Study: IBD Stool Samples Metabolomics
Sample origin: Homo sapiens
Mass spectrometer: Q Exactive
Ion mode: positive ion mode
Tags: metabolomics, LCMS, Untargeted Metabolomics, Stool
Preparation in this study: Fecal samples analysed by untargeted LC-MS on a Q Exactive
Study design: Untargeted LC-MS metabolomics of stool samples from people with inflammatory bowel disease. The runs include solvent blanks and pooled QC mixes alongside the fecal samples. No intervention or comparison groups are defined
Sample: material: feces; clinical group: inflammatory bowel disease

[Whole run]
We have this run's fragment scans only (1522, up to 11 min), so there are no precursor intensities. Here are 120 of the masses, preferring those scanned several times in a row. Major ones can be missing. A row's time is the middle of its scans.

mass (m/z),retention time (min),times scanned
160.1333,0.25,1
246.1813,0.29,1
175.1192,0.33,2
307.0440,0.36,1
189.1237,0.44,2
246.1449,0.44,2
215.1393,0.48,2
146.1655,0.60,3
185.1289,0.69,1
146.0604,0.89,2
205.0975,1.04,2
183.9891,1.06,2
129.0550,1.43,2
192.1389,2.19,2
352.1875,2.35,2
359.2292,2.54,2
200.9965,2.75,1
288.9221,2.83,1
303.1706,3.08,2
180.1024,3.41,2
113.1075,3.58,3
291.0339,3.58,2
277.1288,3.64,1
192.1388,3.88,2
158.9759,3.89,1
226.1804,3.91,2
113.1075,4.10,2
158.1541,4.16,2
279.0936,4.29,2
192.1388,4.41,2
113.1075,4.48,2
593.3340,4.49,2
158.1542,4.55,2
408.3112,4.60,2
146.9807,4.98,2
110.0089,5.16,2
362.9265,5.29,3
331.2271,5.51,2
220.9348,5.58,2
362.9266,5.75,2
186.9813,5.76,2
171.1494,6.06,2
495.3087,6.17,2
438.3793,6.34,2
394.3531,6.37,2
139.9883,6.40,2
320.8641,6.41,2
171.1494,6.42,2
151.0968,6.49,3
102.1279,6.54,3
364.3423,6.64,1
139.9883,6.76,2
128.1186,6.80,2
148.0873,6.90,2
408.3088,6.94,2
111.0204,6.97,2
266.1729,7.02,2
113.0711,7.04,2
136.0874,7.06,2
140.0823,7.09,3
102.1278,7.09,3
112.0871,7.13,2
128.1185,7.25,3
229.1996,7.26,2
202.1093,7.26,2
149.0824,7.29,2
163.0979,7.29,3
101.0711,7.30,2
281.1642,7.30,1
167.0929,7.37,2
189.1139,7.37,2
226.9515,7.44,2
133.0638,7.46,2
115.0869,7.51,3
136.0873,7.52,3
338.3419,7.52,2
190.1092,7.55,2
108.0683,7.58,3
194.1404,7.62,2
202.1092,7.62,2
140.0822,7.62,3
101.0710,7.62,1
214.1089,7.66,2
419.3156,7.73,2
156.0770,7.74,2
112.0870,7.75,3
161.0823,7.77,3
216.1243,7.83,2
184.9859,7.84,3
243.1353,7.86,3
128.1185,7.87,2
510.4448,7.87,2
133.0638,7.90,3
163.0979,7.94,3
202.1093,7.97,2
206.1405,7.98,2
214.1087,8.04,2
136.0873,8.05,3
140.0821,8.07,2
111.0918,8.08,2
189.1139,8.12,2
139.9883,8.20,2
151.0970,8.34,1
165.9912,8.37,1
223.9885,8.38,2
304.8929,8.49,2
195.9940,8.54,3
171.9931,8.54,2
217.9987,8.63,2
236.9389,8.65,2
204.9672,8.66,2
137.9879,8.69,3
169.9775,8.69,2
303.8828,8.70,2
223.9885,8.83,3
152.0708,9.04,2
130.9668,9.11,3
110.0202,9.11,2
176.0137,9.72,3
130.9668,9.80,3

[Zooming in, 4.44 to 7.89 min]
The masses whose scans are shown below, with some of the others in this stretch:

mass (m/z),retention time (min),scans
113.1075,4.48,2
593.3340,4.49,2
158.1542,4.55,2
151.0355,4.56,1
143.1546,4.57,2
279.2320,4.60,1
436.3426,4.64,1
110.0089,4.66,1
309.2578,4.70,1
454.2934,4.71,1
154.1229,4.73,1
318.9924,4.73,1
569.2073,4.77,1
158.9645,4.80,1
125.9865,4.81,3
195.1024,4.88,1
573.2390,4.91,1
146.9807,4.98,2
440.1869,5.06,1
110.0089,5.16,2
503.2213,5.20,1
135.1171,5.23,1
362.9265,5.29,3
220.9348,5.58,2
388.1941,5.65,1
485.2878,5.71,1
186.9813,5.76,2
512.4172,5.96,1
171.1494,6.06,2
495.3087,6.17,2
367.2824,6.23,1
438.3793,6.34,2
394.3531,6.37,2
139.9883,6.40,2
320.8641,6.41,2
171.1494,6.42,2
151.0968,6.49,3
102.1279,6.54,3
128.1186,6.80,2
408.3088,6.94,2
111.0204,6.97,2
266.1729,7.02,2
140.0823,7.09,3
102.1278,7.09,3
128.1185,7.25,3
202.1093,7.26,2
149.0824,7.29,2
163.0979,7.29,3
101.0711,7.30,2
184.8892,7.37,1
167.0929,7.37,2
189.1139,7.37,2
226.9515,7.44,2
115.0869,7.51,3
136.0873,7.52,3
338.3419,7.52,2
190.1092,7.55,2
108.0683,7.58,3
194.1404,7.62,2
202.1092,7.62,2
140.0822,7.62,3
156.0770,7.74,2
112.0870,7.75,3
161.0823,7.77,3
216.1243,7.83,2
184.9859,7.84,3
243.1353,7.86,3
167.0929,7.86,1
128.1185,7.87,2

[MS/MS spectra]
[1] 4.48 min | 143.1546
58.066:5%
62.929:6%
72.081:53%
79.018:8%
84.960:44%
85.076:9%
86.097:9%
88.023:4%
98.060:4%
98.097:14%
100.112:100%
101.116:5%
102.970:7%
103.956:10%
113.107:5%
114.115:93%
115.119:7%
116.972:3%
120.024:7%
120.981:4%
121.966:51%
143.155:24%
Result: Tentative composition C8H19N2+.
Peak formulas, by exact mass:
  m/z 58.066 C3H8N+ (C5H11N lost)
  m/z 72.081 C4H10N+ (C4H9N lost)
  m/z 85.076 C4H9N2+ (C4H10 lost)
  m/z 86.097 C5H12N+ (C3H7N lost)
  m/z 98.097 C6H12N+ (C2H7N lost)
  m/z 100.112 C6H14N+ (C2H5N lost)
  m/z 113.107 C6H13N2+ (C2H6 lost)
  m/z 143.155 precursor

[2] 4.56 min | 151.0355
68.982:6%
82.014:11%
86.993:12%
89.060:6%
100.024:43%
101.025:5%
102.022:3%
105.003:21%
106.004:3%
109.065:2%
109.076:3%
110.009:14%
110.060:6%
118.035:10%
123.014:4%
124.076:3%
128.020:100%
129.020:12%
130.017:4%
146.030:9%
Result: Reads as magnesium adduct ion (MgC5H7N2O2+).

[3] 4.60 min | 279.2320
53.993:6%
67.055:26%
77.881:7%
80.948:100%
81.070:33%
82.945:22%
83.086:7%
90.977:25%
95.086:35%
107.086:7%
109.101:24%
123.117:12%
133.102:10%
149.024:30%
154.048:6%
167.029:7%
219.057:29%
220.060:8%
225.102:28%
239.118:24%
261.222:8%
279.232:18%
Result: Composition C18H31O2+; not identified further.

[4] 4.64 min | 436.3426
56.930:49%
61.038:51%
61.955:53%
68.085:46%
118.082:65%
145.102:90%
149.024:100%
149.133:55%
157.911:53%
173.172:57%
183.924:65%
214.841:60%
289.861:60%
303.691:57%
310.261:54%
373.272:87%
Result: Composition C26H46NO4+; not identified further.

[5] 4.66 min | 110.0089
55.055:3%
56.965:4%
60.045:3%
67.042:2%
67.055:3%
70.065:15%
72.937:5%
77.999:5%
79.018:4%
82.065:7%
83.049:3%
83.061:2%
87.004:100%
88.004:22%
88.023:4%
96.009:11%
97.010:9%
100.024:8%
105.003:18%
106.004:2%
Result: Reads as magnesium adduct ion (MgC3H4NO2+).

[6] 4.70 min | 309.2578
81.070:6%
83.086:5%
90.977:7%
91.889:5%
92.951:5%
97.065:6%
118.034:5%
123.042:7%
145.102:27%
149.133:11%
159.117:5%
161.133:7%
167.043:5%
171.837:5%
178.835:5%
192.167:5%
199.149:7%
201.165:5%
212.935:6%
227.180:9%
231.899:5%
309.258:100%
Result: Tentative composition C23H33+. The call may need more than this one scan.
Peak formulas, by exact mass:
  m/z 81.070 C6H9+
  m/z 83.086 C6H11+
  m/z 145.102 C11H13+
  m/z 149.133 C11H17+
  m/z 159.117 C12H15+
  m/z 161.133 C12H17+
  m/z 199.149 C15H19+
  m/z 201.165 C15H21+
  m/z 227.180 C17H23+ (C6H10 lost)
  m/z 309.258 precursor

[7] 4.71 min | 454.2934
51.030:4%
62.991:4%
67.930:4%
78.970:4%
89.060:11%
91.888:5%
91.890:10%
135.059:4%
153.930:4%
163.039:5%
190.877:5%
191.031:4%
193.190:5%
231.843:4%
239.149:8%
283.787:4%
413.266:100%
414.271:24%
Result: Tentative composition C26H41NNaO4+. Another ion of the same compound would help confirm this.
Peak formulas, by exact mass:
  m/z 163.039 C9H7O3+
  m/z 413.266 C24H38NaO4+ (C2H3N lost)

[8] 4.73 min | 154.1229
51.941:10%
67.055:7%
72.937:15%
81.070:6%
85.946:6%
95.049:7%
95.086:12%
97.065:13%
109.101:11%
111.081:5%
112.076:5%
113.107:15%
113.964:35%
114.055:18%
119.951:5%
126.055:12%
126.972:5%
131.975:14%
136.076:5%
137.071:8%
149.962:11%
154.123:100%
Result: Composition C9H16NO+; not identified further. This scan alone may not settle the call.

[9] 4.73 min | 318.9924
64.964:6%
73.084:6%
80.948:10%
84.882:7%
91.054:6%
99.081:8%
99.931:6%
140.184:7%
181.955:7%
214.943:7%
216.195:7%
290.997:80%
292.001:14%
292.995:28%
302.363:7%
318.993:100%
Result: Tentative composition C16H9Cl2O3+. Another ion of the same compound would help confirm this.
Peak formulas, by exact mass:
  m/z 290.997 C15H9Cl2O2+ (CO lost)
  m/z 318.993 precursor

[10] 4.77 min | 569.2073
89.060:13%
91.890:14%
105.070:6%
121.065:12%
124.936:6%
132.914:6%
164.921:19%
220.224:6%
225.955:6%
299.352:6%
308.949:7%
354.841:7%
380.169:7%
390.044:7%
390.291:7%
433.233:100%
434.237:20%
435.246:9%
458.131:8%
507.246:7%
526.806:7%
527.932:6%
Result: By mass alone: 121.065 C8H9O+, 105.070 C8H9+, 89.060 C4H9O2+. No confident formula. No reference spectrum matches.

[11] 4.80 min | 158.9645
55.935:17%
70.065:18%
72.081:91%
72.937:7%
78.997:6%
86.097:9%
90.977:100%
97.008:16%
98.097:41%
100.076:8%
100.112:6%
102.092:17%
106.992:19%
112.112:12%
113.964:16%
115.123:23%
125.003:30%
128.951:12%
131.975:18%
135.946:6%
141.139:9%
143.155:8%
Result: No confident formula. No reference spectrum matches.

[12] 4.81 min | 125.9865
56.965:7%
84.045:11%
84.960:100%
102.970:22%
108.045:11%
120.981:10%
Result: Reads as calcium adduct ion (CaC3H4NO2+).

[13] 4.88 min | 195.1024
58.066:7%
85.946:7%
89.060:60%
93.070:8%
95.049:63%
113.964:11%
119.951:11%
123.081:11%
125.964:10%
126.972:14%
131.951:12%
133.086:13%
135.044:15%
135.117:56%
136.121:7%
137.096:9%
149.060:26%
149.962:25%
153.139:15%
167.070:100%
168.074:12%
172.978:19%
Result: Ion C11H15O3+, likely [M+H]+ of C11H14O3; structure open.
Peak formulas, by exact mass:
  m/z 93.070 C7H9+
  m/z 95.049 C6H7O+
  m/z 123.081 C8H11O+ (C3H4O2 lost)
  m/z 135.044 C8H7O2+ (C3H8O lost)
  m/z 137.096 C9H13O+ (C2H2O2 lost)
  m/z 149.060 C9H9O2+ (C2H6O lost)
  m/z 167.070 C9H11O3+ (C2H4 lost)

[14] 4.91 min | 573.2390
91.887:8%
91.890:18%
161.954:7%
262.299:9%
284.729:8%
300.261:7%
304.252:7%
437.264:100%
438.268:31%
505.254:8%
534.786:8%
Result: Tentative composition C33H34FN2O6+. This scan alone may not settle the call.
Peak formulas, by exact mass:
  m/z 437.264 C32H34F+

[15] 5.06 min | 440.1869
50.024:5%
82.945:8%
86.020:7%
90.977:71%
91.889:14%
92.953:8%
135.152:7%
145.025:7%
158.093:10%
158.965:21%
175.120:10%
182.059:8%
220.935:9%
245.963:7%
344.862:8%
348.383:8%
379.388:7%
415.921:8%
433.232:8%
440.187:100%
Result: Tentative composition C23H31NNaO4S+. Another ion of the same compound would help confirm this.

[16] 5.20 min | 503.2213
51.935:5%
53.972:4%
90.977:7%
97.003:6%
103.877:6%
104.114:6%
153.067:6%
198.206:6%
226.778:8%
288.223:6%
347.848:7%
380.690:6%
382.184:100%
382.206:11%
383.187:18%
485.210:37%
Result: Losses from the precursor: H2O to 485.210. Ranked ion formulas (unconfirmed): C26H35N2O6S+, score 0.52. Top candidate: [M+H]+ of C26H34N2O6S. Assuming C26H35N2O6S+: assigned ions: 485.210 C26H33N2O5S+, 382.206 C20H32NO4S+, 382.184 C23H28NO2S+, 153.067 C7H9N2O2+, 97.003 C3HN2O2+. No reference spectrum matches.

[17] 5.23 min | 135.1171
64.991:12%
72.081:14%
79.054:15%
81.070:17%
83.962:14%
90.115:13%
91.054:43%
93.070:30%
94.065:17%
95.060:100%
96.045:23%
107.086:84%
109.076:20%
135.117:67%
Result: Tentatively Carveol, C=C(C)C1CC=C(C)C(O)C1 (C10H16O, [M+H-H2O]+).

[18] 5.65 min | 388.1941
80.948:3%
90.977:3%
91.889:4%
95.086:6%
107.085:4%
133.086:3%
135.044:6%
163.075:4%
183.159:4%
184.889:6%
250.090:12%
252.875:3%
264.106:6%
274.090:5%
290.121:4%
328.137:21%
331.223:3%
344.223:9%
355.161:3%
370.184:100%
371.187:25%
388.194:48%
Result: Losses from the precursor: H2O to 370.184. Ranked ion formulas (unconfirmed): C22H30NO3S+, score 0.87. Top candidate: [M+H]+ of C22H29NO3S. Assuming C22H30NO3S+: assigned product ions: 370.184 C22H28NO2S+, 344.223 C21H30NO3+, 328.137 C19H22NO2S+, 274.090 C15H16NO2S+, 264.106 C14H18NO2S+, 250.090 C13H16NO2S+, 135.044 C8H7O2+, 107.085 C8H11+, 95.086 C7H11+. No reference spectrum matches.

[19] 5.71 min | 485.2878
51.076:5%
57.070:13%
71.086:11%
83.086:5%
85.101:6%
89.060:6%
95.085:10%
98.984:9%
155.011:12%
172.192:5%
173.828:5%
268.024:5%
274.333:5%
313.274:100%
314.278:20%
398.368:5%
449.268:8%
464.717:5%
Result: Tentatively the lipid LPG 16:0 (C22H45O9P, [M+H]+).
Peak formulas, by exact mass:
  m/z 57.070 C4H9+
  m/z 71.086 C5H11+
  m/z 83.086 C6H11+
  m/z 85.101 C6H13+
  m/z 89.060 C4H9O2+
  m/z 95.085 C7H11+
  m/z 98.984 H4O4P+
  m/z 155.011 C3H8O5P+
  m/z 313.274 C19H37O3+
  m/z 449.268 C22H42O7P+ (2 H2O lost)

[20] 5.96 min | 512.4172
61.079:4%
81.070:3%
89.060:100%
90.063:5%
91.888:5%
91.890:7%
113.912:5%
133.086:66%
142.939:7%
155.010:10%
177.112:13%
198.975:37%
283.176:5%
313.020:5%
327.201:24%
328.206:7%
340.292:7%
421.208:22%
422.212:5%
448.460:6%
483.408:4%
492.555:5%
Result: Ion C26H58NO8+, likely [M+NH4]+ of C26H54O8; structure open. This scan alone may not settle the call.
Peak formulas, by exact mass:
  m/z 89.060 C4H9O2+
  m/z 133.086 C6H13O3+
  m/z 177.112 C8H17O4+
  m/z 283.176 C12H27O7+
  m/z 327.201 C14H31O8+
Candidates for C26H54O8 [M+NH4]+, with the chance of each:
  Dodecylheptaglycol, CCCCCCCCCCCCOCCOCCOCCOCCOCCOCCOCCO (0.27)
  CCCCCCCCCCC(C)OCCOCCOCCOCCOCCOCCOCCO (in silico) (0.04)
  none of these (0.69)

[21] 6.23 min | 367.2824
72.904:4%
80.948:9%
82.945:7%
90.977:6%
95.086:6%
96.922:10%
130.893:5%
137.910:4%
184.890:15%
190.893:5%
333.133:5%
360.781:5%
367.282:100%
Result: Composition C20H40NaO4+; not identified further. Another ion of the same compound would help confirm this.

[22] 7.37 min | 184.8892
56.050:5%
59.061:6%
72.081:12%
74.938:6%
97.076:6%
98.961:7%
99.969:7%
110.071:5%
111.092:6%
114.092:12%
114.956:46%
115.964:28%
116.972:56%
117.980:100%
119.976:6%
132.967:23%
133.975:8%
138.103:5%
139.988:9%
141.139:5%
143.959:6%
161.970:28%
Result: Reads as inorganic or metal-containing ion.

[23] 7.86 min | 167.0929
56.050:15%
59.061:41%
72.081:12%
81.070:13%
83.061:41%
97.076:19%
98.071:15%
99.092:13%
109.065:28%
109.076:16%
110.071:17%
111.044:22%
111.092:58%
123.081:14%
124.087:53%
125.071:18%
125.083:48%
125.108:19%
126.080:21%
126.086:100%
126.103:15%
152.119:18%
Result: Ion C7H11N4O+, likely [M+H]+ of C7H10N4O; structure open. This scan alone may not settle the call.
Peak formulas, by exact mass:
  m/z 56.050 C3H6N+
  m/z 59.061 C2H7N2+
  m/z 72.081 C4H10N+ (C3HN3O lost)
  m/z 83.061 C4H7N2+ (C3H4N2O lost)
  m/z 97.076 C5H9N2+ (C2H2N2O lost)
  m/z 98.071 C4H8N3+ (C3H3NO lost)
  m/z 99.092 C5H11N2+ (C2N2O lost)
  m/z 109.076 C6H9N2+ (CH2N2O lost)
  m/z 110.071 C5H8N3+ (C2H3NO lost)
  m/z 111.092 C6H11N2+ (CN2O lost)
  m/z 124.087 C6H10N3+ (HNCO lost)
  m/z 125.071 C6H9N2O+ (CH2N2 lost)
  m/z 125.083 C5H9N4+ (C2H2O lost)
Candidates for C7H10N4O [M+H]+, with the chance of each:
  CC(=O)Nc1nc(C)nc(C)n1 (in silico) (0.06)
  CC(=O)Nc1nnc(C)c(C)n1 (in silico) (0.05)
  N-[6-(methylamino)pyrimidin-4-yl]acetamide, CNc1cc(NC(C)=O)ncn1 (0.04)
  none of these (0.85)

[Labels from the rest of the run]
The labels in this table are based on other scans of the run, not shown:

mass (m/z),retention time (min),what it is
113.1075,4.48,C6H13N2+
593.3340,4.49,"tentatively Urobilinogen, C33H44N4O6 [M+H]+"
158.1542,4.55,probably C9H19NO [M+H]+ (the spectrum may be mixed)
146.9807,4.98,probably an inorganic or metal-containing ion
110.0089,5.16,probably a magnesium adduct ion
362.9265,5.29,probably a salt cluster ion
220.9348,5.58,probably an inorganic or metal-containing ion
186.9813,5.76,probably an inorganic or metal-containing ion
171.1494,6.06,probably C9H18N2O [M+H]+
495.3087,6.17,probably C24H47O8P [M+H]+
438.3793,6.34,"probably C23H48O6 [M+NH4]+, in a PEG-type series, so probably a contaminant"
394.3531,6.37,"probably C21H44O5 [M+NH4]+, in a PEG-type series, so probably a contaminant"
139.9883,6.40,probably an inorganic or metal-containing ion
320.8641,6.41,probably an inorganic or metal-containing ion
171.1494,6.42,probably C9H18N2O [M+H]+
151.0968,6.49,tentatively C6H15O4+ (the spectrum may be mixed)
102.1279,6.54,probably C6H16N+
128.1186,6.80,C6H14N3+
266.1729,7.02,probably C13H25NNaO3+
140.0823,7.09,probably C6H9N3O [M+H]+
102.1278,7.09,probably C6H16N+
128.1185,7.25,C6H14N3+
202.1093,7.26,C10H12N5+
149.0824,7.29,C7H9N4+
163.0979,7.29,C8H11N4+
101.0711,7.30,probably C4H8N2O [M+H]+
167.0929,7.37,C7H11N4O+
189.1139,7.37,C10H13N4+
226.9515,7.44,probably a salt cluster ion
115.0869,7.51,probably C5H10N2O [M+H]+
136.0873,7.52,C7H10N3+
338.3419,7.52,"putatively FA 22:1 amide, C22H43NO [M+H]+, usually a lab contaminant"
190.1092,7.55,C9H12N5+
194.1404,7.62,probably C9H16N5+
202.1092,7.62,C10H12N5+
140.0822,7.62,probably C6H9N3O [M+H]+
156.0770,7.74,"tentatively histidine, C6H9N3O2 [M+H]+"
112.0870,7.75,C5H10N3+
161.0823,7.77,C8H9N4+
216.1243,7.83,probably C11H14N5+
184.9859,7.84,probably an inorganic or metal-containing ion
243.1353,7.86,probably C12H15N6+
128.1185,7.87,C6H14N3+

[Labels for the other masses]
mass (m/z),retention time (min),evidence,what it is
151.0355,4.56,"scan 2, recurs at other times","probably a magnesium adduct ion (perhaps background, or a peak's tail)"
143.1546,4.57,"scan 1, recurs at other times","tentatively C8H19N2+ (perhaps background, or a peak's tail)"
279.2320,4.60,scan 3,probably C18H31O2+
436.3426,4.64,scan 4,probably C26H46NO4+
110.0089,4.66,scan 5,probably a magnesium adduct ion
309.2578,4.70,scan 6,tentatively C23H33+
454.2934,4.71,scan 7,tentatively C26H41NNaO4+
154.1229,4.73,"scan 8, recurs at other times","probably C9H16NO+ (perhaps background, or a peak's tail)"
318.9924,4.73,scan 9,tentatively C16H9Cl2O3+
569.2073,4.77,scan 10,unlabelled
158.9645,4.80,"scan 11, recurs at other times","unlabelled (perhaps background, or a peak's tail)"
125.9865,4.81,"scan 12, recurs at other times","probably a calcium adduct ion (perhaps background, or a peak's tail)"
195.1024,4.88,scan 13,probably C11H14O3 [M+H]+
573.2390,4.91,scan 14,tentatively C33H34FN2O6+
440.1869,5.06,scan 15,tentatively C23H31NNaO4S+
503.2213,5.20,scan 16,unlabelled
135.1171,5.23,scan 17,"tentatively Carveol, C10H16O [M+H-H2O]+"
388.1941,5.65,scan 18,unlabelled
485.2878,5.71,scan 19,"tentatively LPG 16:0, C22H45O9P [M+H]+"
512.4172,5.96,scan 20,"probably C26H54O8 [M+NH4]+, in a PEG-type series, so probably a contaminant"
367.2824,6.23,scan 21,probably C20H40NaO4+
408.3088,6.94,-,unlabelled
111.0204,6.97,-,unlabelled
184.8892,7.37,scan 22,probably an inorganic or metal-containing ion
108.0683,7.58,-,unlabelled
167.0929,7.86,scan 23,probably C7H10N4O [M+H]+